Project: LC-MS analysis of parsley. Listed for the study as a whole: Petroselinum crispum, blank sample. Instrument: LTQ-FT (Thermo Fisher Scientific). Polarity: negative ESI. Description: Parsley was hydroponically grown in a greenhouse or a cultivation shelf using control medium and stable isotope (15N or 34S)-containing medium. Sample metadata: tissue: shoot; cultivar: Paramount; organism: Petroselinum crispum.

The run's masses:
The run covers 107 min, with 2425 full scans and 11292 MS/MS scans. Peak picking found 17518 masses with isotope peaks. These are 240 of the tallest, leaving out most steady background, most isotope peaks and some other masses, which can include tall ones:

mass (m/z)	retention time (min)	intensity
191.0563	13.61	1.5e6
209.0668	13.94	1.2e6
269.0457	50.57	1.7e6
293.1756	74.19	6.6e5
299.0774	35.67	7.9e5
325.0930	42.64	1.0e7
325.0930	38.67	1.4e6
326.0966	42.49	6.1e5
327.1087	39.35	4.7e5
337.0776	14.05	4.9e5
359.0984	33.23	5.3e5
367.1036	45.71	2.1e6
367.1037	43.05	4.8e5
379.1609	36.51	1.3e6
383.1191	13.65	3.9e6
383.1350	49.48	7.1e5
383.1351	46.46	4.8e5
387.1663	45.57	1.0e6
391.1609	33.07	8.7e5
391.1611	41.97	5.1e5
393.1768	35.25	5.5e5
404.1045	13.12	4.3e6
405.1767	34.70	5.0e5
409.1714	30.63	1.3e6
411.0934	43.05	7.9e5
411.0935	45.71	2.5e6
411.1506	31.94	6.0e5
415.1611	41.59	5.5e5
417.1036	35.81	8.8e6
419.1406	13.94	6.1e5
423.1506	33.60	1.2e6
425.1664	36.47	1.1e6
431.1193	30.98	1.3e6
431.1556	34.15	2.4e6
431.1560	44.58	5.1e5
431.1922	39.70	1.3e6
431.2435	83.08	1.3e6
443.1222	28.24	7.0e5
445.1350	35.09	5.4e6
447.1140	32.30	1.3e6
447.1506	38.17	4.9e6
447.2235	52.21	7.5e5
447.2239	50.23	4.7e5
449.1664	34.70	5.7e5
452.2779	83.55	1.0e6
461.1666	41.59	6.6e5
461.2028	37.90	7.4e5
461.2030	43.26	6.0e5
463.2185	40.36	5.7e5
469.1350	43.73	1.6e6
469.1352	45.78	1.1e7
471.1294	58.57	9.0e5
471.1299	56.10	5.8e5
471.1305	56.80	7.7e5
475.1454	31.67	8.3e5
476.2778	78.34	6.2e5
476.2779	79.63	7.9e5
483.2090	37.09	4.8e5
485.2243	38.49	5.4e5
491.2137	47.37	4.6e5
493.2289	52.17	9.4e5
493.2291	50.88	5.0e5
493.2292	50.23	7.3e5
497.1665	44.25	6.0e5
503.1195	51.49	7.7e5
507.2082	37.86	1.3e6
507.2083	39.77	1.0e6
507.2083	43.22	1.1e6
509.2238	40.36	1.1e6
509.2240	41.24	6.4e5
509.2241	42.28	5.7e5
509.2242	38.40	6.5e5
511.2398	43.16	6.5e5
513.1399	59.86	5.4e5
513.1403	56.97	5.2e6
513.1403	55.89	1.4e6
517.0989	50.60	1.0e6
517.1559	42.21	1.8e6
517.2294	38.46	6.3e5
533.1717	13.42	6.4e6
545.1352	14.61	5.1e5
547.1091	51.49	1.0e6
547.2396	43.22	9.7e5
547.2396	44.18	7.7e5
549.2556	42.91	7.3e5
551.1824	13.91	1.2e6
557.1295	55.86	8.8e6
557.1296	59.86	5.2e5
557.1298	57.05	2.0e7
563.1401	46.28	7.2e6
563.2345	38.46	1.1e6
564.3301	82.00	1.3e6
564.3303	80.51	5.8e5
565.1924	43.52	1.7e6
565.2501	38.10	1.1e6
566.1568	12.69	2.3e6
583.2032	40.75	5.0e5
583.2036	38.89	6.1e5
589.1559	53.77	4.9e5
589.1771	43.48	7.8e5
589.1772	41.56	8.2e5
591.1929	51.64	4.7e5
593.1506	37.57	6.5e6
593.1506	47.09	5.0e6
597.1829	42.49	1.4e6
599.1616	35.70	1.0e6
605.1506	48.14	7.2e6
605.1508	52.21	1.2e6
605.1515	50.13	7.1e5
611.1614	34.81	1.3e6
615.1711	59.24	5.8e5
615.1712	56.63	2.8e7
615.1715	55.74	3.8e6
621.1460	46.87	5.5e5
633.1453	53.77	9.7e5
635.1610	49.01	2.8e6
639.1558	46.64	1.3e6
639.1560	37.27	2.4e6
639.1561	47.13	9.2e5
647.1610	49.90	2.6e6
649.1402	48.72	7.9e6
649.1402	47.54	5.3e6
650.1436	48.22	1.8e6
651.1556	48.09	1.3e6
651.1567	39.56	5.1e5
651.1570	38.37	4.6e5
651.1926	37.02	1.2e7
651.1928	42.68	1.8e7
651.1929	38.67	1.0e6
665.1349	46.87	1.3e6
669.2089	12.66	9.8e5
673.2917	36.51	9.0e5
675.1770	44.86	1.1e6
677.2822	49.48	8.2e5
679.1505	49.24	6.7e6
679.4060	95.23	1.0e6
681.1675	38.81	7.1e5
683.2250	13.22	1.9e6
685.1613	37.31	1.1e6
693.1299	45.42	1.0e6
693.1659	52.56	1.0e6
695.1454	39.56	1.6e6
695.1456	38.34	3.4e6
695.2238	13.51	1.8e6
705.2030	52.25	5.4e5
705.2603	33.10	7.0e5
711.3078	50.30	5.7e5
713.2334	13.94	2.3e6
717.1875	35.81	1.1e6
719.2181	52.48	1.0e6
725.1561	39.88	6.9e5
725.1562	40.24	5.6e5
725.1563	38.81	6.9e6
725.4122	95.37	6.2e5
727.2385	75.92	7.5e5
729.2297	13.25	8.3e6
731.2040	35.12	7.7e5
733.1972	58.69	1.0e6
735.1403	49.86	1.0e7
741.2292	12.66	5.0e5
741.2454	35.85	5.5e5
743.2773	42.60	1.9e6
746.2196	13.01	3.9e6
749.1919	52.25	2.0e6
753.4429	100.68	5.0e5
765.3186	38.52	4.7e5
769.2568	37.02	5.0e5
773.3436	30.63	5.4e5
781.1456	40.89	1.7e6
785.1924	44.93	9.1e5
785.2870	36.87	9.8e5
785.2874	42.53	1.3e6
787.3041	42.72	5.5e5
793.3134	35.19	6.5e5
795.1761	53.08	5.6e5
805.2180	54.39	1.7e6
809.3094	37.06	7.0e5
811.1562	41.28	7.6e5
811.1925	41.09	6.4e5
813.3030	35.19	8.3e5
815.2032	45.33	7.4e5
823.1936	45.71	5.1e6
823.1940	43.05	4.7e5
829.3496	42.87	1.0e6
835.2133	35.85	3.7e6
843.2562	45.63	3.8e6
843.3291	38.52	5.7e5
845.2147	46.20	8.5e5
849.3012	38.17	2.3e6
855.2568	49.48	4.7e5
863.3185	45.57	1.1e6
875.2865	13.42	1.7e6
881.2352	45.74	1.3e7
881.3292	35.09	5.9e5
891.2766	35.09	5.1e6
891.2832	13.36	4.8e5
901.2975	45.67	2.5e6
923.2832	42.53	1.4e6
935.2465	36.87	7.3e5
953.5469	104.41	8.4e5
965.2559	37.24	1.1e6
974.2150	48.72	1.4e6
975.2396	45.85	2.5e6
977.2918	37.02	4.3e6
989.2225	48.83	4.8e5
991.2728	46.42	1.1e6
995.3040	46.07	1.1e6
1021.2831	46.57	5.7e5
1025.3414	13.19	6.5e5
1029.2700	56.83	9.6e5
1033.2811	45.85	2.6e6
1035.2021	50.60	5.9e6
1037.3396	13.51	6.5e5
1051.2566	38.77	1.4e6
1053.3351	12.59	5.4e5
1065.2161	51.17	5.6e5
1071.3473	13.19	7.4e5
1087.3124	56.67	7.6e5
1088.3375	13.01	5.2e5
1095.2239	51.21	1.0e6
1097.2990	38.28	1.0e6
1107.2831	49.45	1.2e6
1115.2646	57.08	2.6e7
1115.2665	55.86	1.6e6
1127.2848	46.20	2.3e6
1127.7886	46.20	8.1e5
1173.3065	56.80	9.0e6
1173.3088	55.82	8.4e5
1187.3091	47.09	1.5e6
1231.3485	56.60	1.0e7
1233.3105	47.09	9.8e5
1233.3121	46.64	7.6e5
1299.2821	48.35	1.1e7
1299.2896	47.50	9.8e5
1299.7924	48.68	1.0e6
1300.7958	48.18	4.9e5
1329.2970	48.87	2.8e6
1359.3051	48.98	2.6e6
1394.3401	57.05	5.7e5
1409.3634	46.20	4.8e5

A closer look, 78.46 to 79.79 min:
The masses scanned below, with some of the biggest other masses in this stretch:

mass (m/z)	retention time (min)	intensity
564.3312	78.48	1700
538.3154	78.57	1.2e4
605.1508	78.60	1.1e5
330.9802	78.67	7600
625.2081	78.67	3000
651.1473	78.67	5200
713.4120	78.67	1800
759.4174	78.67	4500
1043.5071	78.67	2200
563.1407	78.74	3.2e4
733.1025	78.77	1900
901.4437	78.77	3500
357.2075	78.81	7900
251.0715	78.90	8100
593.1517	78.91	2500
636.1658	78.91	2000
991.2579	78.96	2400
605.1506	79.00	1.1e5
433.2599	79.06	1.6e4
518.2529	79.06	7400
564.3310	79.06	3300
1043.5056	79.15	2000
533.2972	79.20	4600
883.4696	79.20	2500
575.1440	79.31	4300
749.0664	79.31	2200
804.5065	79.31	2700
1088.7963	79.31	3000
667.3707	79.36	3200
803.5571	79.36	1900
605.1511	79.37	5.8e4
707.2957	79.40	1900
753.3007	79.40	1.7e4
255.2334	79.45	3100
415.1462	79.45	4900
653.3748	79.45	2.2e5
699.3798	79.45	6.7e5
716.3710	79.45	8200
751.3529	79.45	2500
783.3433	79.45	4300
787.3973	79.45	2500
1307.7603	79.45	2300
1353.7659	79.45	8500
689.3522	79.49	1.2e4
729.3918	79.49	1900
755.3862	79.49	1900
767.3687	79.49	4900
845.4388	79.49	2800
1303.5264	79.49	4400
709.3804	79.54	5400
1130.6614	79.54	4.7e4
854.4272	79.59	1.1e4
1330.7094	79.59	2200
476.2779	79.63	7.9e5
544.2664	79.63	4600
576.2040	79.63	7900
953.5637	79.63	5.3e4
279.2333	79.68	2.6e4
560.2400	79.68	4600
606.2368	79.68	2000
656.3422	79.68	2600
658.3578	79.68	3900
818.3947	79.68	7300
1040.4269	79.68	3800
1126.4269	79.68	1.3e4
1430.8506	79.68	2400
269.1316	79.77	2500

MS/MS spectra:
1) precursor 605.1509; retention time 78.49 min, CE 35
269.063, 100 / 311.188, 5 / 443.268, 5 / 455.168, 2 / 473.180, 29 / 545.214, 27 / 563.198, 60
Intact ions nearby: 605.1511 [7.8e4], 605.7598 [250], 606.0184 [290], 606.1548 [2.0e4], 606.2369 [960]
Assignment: Ion formula probably C28H29O15-.

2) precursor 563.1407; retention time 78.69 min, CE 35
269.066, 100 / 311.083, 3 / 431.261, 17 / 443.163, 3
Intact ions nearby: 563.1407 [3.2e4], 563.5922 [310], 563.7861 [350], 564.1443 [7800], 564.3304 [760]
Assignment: Ion formula probably C26H27O14-. Confidence 0.63.
Annotated peaks:
  269.066 = C12H13O7-

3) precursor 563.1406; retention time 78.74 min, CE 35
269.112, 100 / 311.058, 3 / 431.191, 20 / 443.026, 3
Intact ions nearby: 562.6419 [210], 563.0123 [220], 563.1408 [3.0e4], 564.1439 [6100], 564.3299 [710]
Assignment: Ion formula probably C26H27O14-. A better scan would help confirm this. Some main peaks are unassigned, so the spectrum may be mixed.

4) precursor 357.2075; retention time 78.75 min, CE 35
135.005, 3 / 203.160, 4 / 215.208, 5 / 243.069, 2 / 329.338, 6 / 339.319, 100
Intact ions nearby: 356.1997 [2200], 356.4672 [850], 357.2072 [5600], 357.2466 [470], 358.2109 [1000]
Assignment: Composition C22H29O4-; not identified further. A better scan would help confirm this. Some main peaks are unassigned, so the spectrum may be mixed.

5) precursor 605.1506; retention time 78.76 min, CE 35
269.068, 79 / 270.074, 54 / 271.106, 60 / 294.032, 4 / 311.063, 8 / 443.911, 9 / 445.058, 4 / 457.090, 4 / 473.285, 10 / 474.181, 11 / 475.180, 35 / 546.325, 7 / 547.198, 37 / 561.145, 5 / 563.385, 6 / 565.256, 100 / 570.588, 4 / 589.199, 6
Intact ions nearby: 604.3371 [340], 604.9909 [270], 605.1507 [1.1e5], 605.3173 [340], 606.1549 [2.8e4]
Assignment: Ion formula probably C28H29O15-. A better scan would help confirm this. Some main peaks are unassigned, so the spectrum may be mixed.

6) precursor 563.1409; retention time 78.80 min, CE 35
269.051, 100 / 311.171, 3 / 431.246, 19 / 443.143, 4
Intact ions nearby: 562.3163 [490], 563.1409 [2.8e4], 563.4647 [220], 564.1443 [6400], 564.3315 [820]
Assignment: C26H27O14-; most likely C26H28O14 as [M-H]-. No structure assigned. Confidence 0.78.
Annotated peaks:
  269.051 = C8H13O10-

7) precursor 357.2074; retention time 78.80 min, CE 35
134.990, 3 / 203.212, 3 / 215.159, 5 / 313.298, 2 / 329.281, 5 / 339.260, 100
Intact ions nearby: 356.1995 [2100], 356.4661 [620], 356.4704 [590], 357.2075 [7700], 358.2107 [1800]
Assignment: Composition C22H29O4-; not identified further. A better scan would help confirm this. Some main peaks are unassigned, so the spectrum may be mixed.

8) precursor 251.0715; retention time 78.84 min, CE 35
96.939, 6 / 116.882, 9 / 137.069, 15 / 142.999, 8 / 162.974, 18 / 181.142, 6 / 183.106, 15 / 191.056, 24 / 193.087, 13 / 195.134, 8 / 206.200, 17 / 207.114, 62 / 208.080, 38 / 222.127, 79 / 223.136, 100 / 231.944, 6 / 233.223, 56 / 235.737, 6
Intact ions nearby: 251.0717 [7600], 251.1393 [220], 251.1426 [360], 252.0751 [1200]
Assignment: Composition C16H11O3-; not identified further. A better scan would help confirm this.

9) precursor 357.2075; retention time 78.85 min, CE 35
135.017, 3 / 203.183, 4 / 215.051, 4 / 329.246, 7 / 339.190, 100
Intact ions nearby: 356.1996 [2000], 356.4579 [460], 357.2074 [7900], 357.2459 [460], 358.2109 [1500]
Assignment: Composition C22H29O4-; not identified further. A better scan would help confirm this. Some main peaks are unassigned, so the spectrum may be mixed.

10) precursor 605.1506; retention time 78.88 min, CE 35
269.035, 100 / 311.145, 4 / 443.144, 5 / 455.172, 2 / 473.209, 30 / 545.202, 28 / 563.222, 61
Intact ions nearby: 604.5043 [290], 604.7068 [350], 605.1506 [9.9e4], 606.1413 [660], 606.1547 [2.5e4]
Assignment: Composition C28H29O15-; not identified further. A better scan would help confirm this. Some main peaks are unassigned, so the spectrum may be mixed.

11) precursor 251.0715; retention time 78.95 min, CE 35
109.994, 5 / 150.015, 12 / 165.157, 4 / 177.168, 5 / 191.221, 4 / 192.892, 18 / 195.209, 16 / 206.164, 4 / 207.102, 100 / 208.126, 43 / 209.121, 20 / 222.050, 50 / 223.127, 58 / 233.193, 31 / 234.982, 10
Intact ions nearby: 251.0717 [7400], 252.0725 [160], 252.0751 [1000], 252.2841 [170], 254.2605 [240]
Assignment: Composition C16H11O3-; not identified further. A better scan would help confirm this.

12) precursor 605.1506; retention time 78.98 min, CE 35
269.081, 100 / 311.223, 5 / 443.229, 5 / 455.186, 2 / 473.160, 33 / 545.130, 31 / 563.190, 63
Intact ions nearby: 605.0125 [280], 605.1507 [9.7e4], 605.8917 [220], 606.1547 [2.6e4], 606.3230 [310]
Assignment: Composition C28H29O15-; not identified further. A better scan would help confirm this. Confidence 0.98.
Annotated peaks:
  269.081 = C16H13O4-
  545.130 = C26H25O13- (C2H4O2 lost)

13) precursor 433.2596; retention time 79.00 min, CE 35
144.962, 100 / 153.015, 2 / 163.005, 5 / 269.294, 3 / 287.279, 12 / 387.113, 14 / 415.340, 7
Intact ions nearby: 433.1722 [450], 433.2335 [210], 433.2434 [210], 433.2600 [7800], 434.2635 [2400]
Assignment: Ion formula probably C25H37O6-. A better scan would help confirm this. Some main peaks are unassigned, so the spectrum may be mixed.

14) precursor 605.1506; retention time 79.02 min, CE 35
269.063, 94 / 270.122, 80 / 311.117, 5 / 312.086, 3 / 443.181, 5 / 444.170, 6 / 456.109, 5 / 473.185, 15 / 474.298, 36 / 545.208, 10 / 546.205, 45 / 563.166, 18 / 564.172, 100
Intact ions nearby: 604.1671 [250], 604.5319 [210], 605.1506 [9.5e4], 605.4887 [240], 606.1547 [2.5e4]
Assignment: Composition C28H29O15-; not identified further. A better scan would help confirm this. Some main peaks are unassigned, so the spectrum may be mixed.

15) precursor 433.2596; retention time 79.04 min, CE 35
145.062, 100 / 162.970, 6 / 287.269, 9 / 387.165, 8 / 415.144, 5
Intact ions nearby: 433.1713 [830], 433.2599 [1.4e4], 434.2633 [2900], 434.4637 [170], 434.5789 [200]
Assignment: Ion formula probably C25H37O6-. A better scan would help confirm this. Some main peaks are unassigned, so the spectrum may be mixed.

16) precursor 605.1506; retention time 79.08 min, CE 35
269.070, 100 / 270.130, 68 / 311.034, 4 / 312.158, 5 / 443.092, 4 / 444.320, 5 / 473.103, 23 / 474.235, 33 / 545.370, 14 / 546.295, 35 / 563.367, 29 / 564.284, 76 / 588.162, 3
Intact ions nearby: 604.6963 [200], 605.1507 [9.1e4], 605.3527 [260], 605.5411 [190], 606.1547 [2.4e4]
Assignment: Composition C28H29O15-; not identified further. A better scan would help confirm this. Some main peaks are unassigned, so the spectrum may be mixed.

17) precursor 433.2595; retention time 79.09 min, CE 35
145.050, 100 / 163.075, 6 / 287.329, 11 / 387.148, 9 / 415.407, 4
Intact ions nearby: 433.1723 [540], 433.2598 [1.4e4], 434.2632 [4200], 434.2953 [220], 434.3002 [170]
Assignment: Ion formula probably C25H37O6-. A better scan would help confirm this. Confidence 0.83.
Annotated peaks:
  145.050 = C6H9O4-

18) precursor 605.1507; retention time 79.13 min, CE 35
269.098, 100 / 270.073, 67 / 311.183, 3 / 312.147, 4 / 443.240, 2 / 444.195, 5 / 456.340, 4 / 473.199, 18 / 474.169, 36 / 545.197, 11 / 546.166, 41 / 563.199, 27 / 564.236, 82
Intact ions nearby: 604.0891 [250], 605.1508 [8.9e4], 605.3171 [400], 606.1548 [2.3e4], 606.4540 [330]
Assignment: Composition C28H29O15-; not identified further. A better scan would help confirm this. Some main peaks are unassigned, so the spectrum may be mixed.

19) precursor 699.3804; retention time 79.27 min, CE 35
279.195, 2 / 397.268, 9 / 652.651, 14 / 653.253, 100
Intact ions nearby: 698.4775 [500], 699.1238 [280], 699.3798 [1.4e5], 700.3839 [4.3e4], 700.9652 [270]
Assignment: Ion formula probably C32H59O16-. Another ion of the same compound would help confirm this. Some main peaks are unassigned, so the spectrum may be mixed.

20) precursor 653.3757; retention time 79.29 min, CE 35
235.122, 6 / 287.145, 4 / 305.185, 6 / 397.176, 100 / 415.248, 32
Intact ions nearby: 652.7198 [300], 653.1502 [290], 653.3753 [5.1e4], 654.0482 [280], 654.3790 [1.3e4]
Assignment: Comes out with scan 19, and together they fit one molecule, C31H58O14, as [M+HCOO]- there and [M-H]- here. That would make the ion C31H57O14-.

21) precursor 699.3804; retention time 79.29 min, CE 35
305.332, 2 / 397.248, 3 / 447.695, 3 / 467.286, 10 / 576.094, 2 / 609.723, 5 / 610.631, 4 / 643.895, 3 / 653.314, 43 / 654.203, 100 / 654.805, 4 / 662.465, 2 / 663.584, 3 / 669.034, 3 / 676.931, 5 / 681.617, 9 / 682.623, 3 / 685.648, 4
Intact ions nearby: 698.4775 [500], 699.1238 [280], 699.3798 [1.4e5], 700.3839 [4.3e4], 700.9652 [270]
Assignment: Ion formula probably C32H59O16-. Another ion of the same compound would help confirm this. Some main peaks are unassigned, so the spectrum may be mixed.

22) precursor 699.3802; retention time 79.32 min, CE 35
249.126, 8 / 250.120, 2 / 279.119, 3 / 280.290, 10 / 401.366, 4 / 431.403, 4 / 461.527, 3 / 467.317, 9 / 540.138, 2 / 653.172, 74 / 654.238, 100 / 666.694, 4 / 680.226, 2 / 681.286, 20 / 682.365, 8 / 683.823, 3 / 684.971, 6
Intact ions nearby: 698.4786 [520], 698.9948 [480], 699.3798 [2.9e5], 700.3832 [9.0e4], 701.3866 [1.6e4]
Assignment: Ion formula probably C32H59O16-. Another ion of the same compound would help confirm this. Some main peaks are unassigned, so the spectrum may be mixed.

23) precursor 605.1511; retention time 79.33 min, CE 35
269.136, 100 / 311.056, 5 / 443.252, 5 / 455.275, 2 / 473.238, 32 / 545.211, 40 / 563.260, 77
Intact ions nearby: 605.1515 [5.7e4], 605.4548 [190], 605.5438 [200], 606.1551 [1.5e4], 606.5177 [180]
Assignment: Composition C28H29O15-; not identified further. A better scan would help confirm this. Some main peaks are unassigned, so the spectrum may be mixed.

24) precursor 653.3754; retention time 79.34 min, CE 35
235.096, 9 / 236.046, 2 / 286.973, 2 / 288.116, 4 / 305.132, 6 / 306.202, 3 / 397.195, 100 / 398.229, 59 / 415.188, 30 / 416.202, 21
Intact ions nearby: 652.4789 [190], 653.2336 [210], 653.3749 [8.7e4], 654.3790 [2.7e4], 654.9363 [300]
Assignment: Elutes with scan 19, and the two masses fit one molecule, C31H58O14, as [M+HCOO]- there and [M-H]- here. The ion is then C31H57O14-.

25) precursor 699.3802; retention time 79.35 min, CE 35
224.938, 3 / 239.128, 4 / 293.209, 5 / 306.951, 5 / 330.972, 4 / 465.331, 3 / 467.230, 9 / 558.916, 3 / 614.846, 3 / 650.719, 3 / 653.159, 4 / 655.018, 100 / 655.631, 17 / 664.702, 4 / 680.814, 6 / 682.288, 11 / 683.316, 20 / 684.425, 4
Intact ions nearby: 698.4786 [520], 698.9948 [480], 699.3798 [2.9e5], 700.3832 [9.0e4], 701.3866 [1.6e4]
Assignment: Ion formula probably C32H59O16-. Another ion of the same compound would help confirm this. Some main peaks are unassigned, so the spectrum may be mixed.

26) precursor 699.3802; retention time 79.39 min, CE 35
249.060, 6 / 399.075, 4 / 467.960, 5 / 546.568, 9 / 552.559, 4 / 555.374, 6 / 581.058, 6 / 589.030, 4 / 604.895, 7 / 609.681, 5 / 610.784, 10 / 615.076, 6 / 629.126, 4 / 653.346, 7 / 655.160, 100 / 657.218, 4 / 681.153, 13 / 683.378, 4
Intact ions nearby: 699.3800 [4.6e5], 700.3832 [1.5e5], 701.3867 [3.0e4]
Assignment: Ion formula probably C32H59O16-. Another ion of the same compound would help confirm this. Some main peaks are unassigned, so the spectrum may be mixed.

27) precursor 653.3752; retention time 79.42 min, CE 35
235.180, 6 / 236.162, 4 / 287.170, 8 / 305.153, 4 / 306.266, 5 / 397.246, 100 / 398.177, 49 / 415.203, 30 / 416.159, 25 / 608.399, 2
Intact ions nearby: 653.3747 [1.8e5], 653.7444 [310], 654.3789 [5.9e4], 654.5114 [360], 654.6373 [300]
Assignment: Appears at about the same time as scan 19, and together they fit one molecule, C31H58O14, as [M+HCOO]- there and [M-H]- here. So this ion is probably C31H57O14-.

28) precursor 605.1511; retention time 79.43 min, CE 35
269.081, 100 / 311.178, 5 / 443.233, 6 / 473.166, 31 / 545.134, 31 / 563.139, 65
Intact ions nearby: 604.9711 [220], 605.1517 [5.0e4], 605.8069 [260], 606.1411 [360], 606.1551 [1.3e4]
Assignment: Ion formula probably C28H29O15-. Confidence 0.66.
Annotated peaks:
  269.081 = C16H13O4-
  563.139 = C26H27O14- (C2H2O lost)

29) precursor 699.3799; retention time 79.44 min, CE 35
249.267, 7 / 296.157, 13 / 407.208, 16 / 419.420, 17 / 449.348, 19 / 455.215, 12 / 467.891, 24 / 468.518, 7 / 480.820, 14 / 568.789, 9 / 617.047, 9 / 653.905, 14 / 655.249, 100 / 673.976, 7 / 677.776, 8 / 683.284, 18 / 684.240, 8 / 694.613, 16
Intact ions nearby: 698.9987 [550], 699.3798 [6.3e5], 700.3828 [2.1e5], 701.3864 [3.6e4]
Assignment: Ion formula probably C32H59O16-. Another ion of the same compound would help confirm this. Some main peaks are unassigned, so the spectrum may be mixed.

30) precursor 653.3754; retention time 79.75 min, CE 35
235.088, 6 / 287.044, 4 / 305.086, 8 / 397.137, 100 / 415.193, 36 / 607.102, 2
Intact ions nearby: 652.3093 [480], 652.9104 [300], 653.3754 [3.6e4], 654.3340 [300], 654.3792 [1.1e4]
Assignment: This mass peaks at the same time as that of scan 19, and the two masses fit one molecule, C31H58O14, as [M+HCOO]- there and [M-H]- here. So this ion is probably C31H57O14-.

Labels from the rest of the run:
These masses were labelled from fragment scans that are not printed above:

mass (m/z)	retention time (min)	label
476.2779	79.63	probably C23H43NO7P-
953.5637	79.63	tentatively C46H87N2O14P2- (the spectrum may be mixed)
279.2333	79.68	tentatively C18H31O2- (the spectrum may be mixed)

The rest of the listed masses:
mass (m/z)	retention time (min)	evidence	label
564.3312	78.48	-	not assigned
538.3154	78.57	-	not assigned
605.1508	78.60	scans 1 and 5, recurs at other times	tentatively C28H29O15- (perhaps background, or a peak's tail)
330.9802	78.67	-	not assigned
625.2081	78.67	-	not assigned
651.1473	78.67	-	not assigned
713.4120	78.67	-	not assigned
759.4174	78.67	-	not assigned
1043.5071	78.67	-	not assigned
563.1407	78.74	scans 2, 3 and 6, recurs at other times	probably C26H28O14 [M-H]- (perhaps background, or a peak's tail)
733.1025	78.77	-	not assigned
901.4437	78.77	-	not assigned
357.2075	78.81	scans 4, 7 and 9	probably C22H29O4- (the spectrum may be mixed)
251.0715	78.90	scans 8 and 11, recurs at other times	probably C16H11O3- (perhaps background, or a peak's tail)
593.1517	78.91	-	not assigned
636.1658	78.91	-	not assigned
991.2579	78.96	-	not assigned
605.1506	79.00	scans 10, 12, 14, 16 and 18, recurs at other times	probably C28H29O15- (the spectrum may be mixed) (perhaps background, or a peak's tail)
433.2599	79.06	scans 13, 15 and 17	tentatively C25H37O6- (the spectrum may be mixed)
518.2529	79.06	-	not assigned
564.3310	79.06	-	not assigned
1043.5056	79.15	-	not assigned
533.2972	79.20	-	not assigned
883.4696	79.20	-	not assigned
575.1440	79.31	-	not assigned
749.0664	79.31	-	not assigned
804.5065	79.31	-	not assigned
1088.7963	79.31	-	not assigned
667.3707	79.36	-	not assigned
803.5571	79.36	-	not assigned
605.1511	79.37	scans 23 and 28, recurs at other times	probably C28H29O15- (the spectrum may be mixed) (perhaps background, or a peak's tail)
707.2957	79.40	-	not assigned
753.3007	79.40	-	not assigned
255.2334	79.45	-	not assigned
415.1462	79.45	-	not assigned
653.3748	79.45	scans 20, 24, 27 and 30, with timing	probably [M-H]- of the molecule that gives 699.3798 (tentatively C31H58O14)
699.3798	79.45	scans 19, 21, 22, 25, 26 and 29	tentatively C32H59O16- (the spectrum may be mixed), which with 653.3748, 689.3522, 716.3710, 767.3687 and 1307.7603 fits [M+HCOO]- of C31H58O14
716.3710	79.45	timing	probably [M+NO3]- of the molecule that gives 699.3798 (tentatively C31H58O14)
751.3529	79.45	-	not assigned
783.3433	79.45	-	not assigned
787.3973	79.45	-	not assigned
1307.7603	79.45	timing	probably [2M-H]- of the molecule that gives 699.3798 (tentatively C31H58O14)
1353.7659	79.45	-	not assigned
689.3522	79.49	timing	probably [M+Cl]- of the molecule that gives 699.3798 (tentatively C31H58O14)
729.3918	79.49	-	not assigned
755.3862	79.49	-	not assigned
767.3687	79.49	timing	probably [M+HCOO+HCOONa]- of the molecule that gives 699.3798 (tentatively C31H58O14)
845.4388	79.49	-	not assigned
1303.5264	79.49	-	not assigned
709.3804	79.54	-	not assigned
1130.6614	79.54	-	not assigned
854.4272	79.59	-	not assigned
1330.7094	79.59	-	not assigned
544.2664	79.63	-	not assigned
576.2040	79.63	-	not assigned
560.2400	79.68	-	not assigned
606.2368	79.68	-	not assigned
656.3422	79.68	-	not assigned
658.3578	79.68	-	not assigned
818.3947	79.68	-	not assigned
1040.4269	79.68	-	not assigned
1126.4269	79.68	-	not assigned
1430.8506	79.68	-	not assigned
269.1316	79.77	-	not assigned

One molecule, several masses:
- At 79.45 min, 6 masses probably come from one molecule, C31H58O14: 699.3798 [M+HCOO]-, 653.3748 [M-H]-, 689.3522 [M+Cl]-, 716.3710 [M+NO3]-, 767.3687 [M+HCOO+HCOONa]- and 1307.7603 [2M-H]-.